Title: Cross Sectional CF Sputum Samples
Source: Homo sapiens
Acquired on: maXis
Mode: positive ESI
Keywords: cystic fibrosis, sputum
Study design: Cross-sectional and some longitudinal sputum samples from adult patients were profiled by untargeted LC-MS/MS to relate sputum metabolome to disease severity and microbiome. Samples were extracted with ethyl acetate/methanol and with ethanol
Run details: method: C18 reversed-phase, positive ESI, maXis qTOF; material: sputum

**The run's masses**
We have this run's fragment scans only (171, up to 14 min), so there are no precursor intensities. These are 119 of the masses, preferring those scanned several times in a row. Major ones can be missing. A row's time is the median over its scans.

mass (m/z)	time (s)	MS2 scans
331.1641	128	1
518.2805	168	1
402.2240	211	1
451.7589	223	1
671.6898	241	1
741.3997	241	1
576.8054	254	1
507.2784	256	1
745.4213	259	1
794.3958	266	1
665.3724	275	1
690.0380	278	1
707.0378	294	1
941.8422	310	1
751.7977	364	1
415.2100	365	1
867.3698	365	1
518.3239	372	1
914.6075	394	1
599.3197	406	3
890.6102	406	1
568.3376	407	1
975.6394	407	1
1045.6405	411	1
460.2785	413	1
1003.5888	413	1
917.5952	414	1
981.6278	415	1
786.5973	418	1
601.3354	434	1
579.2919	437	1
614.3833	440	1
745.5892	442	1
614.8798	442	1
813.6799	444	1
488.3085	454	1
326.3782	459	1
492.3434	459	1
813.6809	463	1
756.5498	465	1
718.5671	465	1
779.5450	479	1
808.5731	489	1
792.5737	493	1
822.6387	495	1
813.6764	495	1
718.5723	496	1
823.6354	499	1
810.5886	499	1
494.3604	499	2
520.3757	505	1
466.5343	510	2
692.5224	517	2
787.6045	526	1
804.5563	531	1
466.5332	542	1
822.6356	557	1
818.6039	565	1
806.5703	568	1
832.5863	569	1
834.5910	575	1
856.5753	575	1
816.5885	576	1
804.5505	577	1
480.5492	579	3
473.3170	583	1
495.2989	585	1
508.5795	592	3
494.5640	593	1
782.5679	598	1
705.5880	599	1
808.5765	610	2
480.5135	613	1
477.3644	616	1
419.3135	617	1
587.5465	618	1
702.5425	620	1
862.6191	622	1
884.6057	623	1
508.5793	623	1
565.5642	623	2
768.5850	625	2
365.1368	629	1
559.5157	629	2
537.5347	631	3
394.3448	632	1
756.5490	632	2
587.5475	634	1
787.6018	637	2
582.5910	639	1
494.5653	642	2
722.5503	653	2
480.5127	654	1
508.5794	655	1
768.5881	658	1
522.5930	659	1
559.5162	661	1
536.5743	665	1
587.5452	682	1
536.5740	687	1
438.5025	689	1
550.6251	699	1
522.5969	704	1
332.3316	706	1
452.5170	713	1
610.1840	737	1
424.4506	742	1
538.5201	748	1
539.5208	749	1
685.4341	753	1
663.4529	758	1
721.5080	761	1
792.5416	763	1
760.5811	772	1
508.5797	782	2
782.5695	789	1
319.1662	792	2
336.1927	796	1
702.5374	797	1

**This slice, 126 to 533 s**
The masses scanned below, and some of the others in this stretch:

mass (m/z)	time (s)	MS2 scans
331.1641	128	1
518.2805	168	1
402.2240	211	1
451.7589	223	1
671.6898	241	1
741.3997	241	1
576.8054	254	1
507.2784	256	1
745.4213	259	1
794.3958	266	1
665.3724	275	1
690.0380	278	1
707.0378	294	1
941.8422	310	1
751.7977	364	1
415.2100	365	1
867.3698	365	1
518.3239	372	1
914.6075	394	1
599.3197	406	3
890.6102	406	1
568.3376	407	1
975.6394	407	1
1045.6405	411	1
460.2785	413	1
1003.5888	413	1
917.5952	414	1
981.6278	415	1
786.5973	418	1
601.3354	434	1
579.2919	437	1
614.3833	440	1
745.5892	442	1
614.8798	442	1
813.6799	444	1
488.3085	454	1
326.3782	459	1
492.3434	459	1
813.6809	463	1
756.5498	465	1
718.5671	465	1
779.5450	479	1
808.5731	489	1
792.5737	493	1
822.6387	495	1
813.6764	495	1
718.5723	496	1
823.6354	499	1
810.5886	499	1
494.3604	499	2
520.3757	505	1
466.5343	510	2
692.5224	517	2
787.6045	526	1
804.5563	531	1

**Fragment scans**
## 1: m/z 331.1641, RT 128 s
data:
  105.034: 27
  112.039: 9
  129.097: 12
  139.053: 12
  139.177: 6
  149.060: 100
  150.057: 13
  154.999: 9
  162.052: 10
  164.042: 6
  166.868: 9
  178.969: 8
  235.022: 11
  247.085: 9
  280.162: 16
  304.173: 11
Tentative composition C18H23N2O4+. (p = 0.53).
Peak assignments: m/z 105.034 C7H5O+; m/z 112.039 C5H6NO2+; m/z 139.053 C11H7+; m/z 149.060 C9H9O2+; m/z 247.085 C16H11N2O+

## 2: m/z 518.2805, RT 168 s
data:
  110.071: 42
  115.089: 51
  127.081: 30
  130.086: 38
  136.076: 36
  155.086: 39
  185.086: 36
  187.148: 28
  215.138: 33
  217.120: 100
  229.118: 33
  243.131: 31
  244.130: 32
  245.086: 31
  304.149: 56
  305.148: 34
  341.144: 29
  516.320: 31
By mass alone: 155.086 C12H11+.

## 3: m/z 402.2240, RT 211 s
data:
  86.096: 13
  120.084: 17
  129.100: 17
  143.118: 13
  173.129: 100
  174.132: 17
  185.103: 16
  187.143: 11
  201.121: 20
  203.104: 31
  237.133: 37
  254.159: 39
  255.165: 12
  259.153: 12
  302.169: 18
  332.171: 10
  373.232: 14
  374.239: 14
By mass alone: 143.118 C7H15N2O+, 86.096 C5H12N+.

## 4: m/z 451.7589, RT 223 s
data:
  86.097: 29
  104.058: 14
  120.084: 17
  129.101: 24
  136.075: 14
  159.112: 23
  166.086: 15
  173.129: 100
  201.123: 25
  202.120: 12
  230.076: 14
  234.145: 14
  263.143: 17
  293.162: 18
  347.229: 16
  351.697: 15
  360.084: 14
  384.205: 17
By mass alone: 86.097 C5H12N+.

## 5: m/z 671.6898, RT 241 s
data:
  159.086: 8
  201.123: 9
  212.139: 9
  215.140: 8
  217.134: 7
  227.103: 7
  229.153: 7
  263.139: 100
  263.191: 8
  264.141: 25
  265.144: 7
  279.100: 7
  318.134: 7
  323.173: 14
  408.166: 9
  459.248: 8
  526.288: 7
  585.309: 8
Not annotated.

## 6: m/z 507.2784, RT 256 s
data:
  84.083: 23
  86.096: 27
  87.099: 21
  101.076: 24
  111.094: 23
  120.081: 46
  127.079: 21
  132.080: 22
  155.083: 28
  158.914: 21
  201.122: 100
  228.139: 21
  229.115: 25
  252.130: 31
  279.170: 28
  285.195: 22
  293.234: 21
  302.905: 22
By mass alone: 120.081 C8H10N+, 86.096 C5H12N+.

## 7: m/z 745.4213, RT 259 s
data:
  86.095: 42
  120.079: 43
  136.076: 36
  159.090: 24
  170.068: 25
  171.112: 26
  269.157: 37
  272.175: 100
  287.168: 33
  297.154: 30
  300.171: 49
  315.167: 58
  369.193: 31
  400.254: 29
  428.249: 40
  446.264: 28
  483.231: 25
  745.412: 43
By mass alone: 136.076 C8H10NO+, 86.095 C5H12N+.

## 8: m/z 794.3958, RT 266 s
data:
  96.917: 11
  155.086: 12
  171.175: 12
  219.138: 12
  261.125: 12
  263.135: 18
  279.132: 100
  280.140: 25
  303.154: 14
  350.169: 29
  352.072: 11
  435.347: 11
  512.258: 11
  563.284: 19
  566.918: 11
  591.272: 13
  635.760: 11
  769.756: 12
By mass alone: 171.175 C11H23O+, 155.086 C12H11+.

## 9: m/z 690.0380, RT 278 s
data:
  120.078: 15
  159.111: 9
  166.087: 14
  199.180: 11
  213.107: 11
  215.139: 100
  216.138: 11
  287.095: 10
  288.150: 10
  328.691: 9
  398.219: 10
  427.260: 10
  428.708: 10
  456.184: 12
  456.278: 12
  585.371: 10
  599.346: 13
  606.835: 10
Not annotated.

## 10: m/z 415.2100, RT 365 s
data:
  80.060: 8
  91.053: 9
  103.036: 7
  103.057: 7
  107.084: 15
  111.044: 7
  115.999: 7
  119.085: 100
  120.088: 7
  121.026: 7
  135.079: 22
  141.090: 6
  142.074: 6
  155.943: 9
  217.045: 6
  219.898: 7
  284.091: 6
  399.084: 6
Ion C24H31O6+, likely [M+H]+ of C24H30O6; structure open. (p = 0.79).
Peak assignments: m/z 91.053 C7H7+; m/z 111.044 C6H7O2+; m/z 119.085 C9H11+; m/z 141.090 C8H13O2+
Ranked candidates: COCC(Cc1ccc(OC)c(OC)c1)C(COC)Cc1cc(OC)c2c(c1)OCO2 as [M+H-H2O]+ 0.13; Dimethyldibenzylidene sorbitol, Cc1ccc(C2OC3COC(c4ccc(C)c(C)c4)OC3C(C(O)CO)O2)cc1C as [M+H]+ 0.04; none of these 0.83

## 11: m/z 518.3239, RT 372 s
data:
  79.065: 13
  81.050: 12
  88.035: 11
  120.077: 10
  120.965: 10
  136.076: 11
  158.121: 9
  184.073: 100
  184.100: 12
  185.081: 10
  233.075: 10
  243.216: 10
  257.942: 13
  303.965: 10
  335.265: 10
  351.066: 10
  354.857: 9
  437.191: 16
Tentatively the lipid LPC 18:3 (C26H48NO7P, [M+H]+). (p = 0.57).
Peak assignments: m/z 136.076 C8H10NO+; m/z 185.081 C9H13O4+

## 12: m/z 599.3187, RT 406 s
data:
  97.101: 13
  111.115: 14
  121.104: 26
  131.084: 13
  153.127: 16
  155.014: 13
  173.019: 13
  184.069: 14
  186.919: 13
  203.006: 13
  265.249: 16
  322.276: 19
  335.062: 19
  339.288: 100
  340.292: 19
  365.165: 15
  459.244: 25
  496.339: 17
By mass alone: 97.101 C7H13+.

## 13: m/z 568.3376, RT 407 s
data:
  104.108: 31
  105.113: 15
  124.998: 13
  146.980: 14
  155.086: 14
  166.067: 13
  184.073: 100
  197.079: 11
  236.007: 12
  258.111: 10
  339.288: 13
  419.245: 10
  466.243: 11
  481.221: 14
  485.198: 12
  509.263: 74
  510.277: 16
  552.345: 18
Tentatively the lipid LPC 22:6 (C30H50NO7P, [M+H]+). (p = 0.57).
Peak assignments: m/z 104.108 C5H14NO+; m/z 155.086 C12H11+; m/z 236.007 C7H9O7P+•; m/z 339.288 C21H39O3+; m/z 509.263 C27H42O7P+ loss of C3H9N; m/z 510.277 C27H43O7P+•

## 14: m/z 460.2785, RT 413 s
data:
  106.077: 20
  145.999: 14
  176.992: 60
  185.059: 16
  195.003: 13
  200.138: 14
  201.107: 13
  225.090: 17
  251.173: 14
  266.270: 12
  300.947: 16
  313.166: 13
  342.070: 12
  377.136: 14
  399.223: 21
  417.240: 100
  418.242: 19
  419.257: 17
Likely the lipid LPE O-16:1 (C21H44NO6P, [M+Na]+). (p = 0.74).
Peak assignments: m/z 145.999 C4H5NO3P+; m/z 176.992 C3H7NaO5P+; m/z 195.003 C3H9NaO6P+; m/z 417.240 C19H39NaO6P+ loss of C2H5N; m/z 419.257 C21H40O6P+

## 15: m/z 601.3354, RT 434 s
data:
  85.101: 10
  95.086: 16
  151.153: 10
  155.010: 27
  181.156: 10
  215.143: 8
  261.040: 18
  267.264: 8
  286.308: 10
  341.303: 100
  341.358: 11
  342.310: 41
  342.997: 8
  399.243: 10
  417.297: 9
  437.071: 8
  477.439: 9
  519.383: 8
Tentatively the lipid LPI 18:0 (C27H53O12P, [M+H]+). (p = 0.64).
Peak assignments: m/z 85.101 C6H13+; m/z 95.086 C7H11+; m/z 155.010 C3H8O5P+; m/z 215.143 C15H19O+; m/z 261.040 C13H9O6+; m/z 341.303 C21H41O3+; m/z 417.297 C26H41O4+

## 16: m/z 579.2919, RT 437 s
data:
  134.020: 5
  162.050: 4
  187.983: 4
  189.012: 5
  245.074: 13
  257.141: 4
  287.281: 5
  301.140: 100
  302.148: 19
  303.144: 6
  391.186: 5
Tentative composition C32H44NaO8+. (p = 0.57).
Peak assignments: m/z 301.140 C16H22NaO4+; m/z 302.148 C16H23NaO4+•; m/z 303.144 C14H23O7+; m/z 391.186 C23H28NaO4+

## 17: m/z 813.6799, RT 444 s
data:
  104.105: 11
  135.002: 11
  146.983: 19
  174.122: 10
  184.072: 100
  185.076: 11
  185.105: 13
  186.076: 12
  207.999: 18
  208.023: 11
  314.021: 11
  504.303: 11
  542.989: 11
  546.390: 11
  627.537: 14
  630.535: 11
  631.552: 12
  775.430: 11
Tentatively the lipid SM 42:2;O2 (C47H93N2O6P, [M+H]+). This scan alone may not settle the call. (p = 0.67).
Peak assignments: m/z 146.983 C4H4O4P+; m/z 185.105 C5H18N2O3P+; m/z 207.999 C5H7NO6P+; m/z 546.390 C29H57NO6P+; m/z 631.552 C36H76N2O4P+

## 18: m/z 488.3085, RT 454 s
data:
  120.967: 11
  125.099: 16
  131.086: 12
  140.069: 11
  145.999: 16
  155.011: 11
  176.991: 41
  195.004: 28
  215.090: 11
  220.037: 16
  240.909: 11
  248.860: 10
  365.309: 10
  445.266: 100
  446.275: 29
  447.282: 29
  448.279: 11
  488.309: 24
Tentatively the lipid LPE O-18:1 (C23H48NO6P, [M+Na]+). (p = 0.57).
Peak assignments: m/z 131.086 C10H11+; m/z 140.069 C5H11NNaO2+; m/z 155.011 C3H8O5P+; m/z 195.004 C3H9NaO6P+; m/z 445.266 C21H43NaO6P+ loss of C2H5N; m/z 447.282 C21H45NaO6P+ loss of C2H3N; m/z 488.309 C23H48NNaO6P+ precursor

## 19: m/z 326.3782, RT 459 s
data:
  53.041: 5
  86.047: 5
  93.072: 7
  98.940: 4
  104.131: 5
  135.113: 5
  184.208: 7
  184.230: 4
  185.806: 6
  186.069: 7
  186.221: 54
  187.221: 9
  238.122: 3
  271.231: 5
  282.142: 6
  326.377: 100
Ion C22H48N+, likely [M]+ of C22H48N; structure open. (p = 0.79). Likely class: Organonitrogen compounds.
Peak assignments: m/z 186.221 C12H28N+; m/z 326.377 C22H48N+ precursor

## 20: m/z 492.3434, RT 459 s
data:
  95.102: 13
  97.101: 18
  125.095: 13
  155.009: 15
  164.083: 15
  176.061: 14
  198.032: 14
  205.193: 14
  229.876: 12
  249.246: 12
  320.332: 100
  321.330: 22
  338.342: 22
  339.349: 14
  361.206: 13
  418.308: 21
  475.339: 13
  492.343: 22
Tentative composition C25H51NO6P+. (p = 0.80). Likely class: Glycerophospholipids.
Peak assignments: m/z 97.101 C7H13+; m/z 125.095 C8H13O+; m/z 155.009 C3H8O5P+; m/z 198.032 C8H9NO3P+; m/z 320.332 C22H42N+; m/z 338.342 C22H44NO+; m/z 418.308 C22H45NO4P+ loss of C3H6O2; m/z 492.343 C25H51NO6P+ precursor

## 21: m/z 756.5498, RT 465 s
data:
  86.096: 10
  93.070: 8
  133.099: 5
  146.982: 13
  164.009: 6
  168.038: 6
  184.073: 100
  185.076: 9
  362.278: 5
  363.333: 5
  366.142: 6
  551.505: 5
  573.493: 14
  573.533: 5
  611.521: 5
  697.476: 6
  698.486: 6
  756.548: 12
Ion C42H79NO8P+, likely [M+H]+ of C42H78NO8P; structure open. (p = 0.81).
Peak assignments: m/z 86.096 C5H12N+; m/z 93.070 C7H9+; m/z 551.505 C35H67O4+; m/z 697.476 C39H70O8P+ loss of C3H9N; m/z 756.548 C42H79NO8P+ precursor

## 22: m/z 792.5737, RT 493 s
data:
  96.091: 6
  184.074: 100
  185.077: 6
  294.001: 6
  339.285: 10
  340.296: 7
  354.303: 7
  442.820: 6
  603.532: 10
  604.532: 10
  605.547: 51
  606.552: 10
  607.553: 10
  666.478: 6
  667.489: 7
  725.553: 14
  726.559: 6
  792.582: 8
Ion C42H83NO10P+, likely [M+H]+ of C42H82NO10P; structure open. (p = 1.00).
Peak assignments: m/z 354.303 C21H40NO3+; m/z 603.532 C39H71O4+; m/z 604.532 C38H70NO4+; m/z 605.547 C39H73O4+; m/z 667.489 C35H72O9P+; m/z 792.582 C42H83NO10P+ precursor

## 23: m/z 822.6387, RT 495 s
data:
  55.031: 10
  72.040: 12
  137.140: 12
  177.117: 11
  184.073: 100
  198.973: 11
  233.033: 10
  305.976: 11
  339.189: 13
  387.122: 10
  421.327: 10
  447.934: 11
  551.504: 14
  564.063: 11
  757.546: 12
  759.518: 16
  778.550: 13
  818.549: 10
Tentative composition C48H89NO7P+.

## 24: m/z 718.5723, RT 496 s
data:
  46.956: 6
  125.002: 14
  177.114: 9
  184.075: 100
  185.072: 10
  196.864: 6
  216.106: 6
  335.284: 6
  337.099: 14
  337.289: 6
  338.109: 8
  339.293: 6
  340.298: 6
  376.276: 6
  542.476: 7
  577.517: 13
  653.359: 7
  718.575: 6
Likely the lipid PC O-32:1 (C40H80NO7P, [M+H]+). (p = 0.81).
Peak assignments: m/z 340.298 C24H38N+; m/z 577.517 C37H69O4+; m/z 718.575 C40H81NO7P+ precursor

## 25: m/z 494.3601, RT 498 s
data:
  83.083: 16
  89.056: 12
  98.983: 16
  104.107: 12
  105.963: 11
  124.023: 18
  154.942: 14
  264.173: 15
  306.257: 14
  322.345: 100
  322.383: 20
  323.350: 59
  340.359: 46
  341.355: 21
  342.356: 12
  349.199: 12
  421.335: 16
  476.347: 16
Likely the lipid LPE O-20:1 (C25H52NO6P, [M+H]+). (p = 0.74).
Peak assignments: m/z 98.983 H4O4P+; m/z 104.107 C5H14NO+; m/z 264.173 C12H27NO3P+; m/z 322.345 C22H44N+; m/z 340.359 C22H46NO+; m/z 476.347 C25H51NO5P+ loss of H2O

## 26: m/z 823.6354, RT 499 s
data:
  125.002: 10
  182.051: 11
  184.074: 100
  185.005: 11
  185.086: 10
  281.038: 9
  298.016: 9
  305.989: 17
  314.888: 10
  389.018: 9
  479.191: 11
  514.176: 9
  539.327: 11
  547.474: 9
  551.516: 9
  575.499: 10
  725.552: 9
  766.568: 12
Tentatively the lipid PC O-40:5 (C48H88NO7P, [M+H]+). What was isolated is the M+1 isotope of that ion. (p = 0.53)

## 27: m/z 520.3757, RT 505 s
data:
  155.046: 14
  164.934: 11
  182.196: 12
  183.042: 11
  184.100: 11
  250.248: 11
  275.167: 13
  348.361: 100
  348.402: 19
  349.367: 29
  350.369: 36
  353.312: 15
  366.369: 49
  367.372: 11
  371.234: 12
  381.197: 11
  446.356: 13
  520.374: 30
Tentative composition C27H55NO6P+.

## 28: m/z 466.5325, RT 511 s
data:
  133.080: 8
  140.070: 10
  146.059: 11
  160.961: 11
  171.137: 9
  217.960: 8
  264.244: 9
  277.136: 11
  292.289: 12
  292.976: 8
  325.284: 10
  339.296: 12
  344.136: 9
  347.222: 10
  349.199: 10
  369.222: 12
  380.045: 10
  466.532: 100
Tentative composition C32H68N+. This scan alone may not settle the call.

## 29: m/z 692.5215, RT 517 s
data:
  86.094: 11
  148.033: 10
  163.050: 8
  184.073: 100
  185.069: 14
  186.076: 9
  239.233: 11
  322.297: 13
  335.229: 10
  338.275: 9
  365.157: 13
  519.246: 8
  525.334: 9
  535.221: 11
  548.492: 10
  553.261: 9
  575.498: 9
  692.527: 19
[M+H]+ of PC 29:0, C37H74NO8P (rule-based lipid annotation). Sum composition; the individual chains are not resolved.
Peak assignments: m/z 185.069 C8H11NO4+•; m/z 692.527 C37H75NO8P+ precursor

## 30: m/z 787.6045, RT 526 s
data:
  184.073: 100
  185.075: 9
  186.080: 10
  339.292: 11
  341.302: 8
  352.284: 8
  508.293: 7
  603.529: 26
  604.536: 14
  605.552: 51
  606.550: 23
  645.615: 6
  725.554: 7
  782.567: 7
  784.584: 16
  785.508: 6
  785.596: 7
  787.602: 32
Tentative composition C44H85NO8P+. What was isolated is the M+1 isotope of that ion. (p = 0.69)

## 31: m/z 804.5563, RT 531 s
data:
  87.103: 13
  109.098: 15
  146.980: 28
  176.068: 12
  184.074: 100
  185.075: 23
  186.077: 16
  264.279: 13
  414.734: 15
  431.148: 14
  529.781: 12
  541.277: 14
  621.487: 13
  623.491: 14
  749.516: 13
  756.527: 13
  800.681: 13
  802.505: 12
Tentative composition C46H79NO8P+.

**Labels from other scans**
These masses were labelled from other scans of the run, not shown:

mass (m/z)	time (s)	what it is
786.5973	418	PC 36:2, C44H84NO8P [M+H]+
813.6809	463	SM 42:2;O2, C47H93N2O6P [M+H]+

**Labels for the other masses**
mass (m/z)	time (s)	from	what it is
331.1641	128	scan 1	tentatively C18H23N2O4+
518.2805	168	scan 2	no label
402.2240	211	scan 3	no label
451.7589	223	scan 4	no label
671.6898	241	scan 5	no label
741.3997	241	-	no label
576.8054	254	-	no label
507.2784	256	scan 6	no label
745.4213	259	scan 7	no label
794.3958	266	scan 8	no label
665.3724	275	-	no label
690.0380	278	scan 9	no label
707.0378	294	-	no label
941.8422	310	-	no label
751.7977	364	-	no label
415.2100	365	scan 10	probably C24H30O6 [M+H]+
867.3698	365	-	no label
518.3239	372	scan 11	tentatively LPC 18:3, C26H48NO7P [M+H]+
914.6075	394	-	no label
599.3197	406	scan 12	no label
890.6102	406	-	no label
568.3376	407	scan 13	tentatively LPC 22:6, C30H50NO7P [M+H]+
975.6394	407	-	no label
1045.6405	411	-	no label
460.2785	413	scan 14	likely LPE O-16:1, C21H44NO6P [M+Na]+
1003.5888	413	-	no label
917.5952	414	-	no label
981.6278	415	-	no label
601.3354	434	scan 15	tentatively LPI 18:0, C27H53O12P [M+H]+
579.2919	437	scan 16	tentatively C32H44NaO8+
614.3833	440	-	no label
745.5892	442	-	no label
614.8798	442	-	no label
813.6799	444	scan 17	tentatively SM 42:2;O2, C47H93N2O6P [M+H]+
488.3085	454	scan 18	tentatively LPE O-18:1, C23H48NO6P [M+Na]+
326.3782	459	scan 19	probably C22H48N [M]+
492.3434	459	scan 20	tentatively C25H51NO6P+
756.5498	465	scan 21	probably C42H78NO8P [M+H]+
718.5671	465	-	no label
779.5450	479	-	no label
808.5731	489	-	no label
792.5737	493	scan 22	probably C42H82NO10P [M+H]+
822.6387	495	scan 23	tentatively C48H89NO7P+
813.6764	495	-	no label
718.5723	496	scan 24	likely PC O-32:1, C40H80NO7P [M+H]+
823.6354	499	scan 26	perhaps an isotope peak of C48H89NO7P+
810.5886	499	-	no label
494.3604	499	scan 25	likely LPE O-20:1, C25H52NO6P [M+H]+
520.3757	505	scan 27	tentatively C27H55NO6P+
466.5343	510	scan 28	tentatively C32H68N+
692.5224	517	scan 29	PC 29:0, C37H74NO8P [M+H]+
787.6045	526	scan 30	perhaps an isotope peak of C44H85NO8P+
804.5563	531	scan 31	tentatively C46H79NO8P+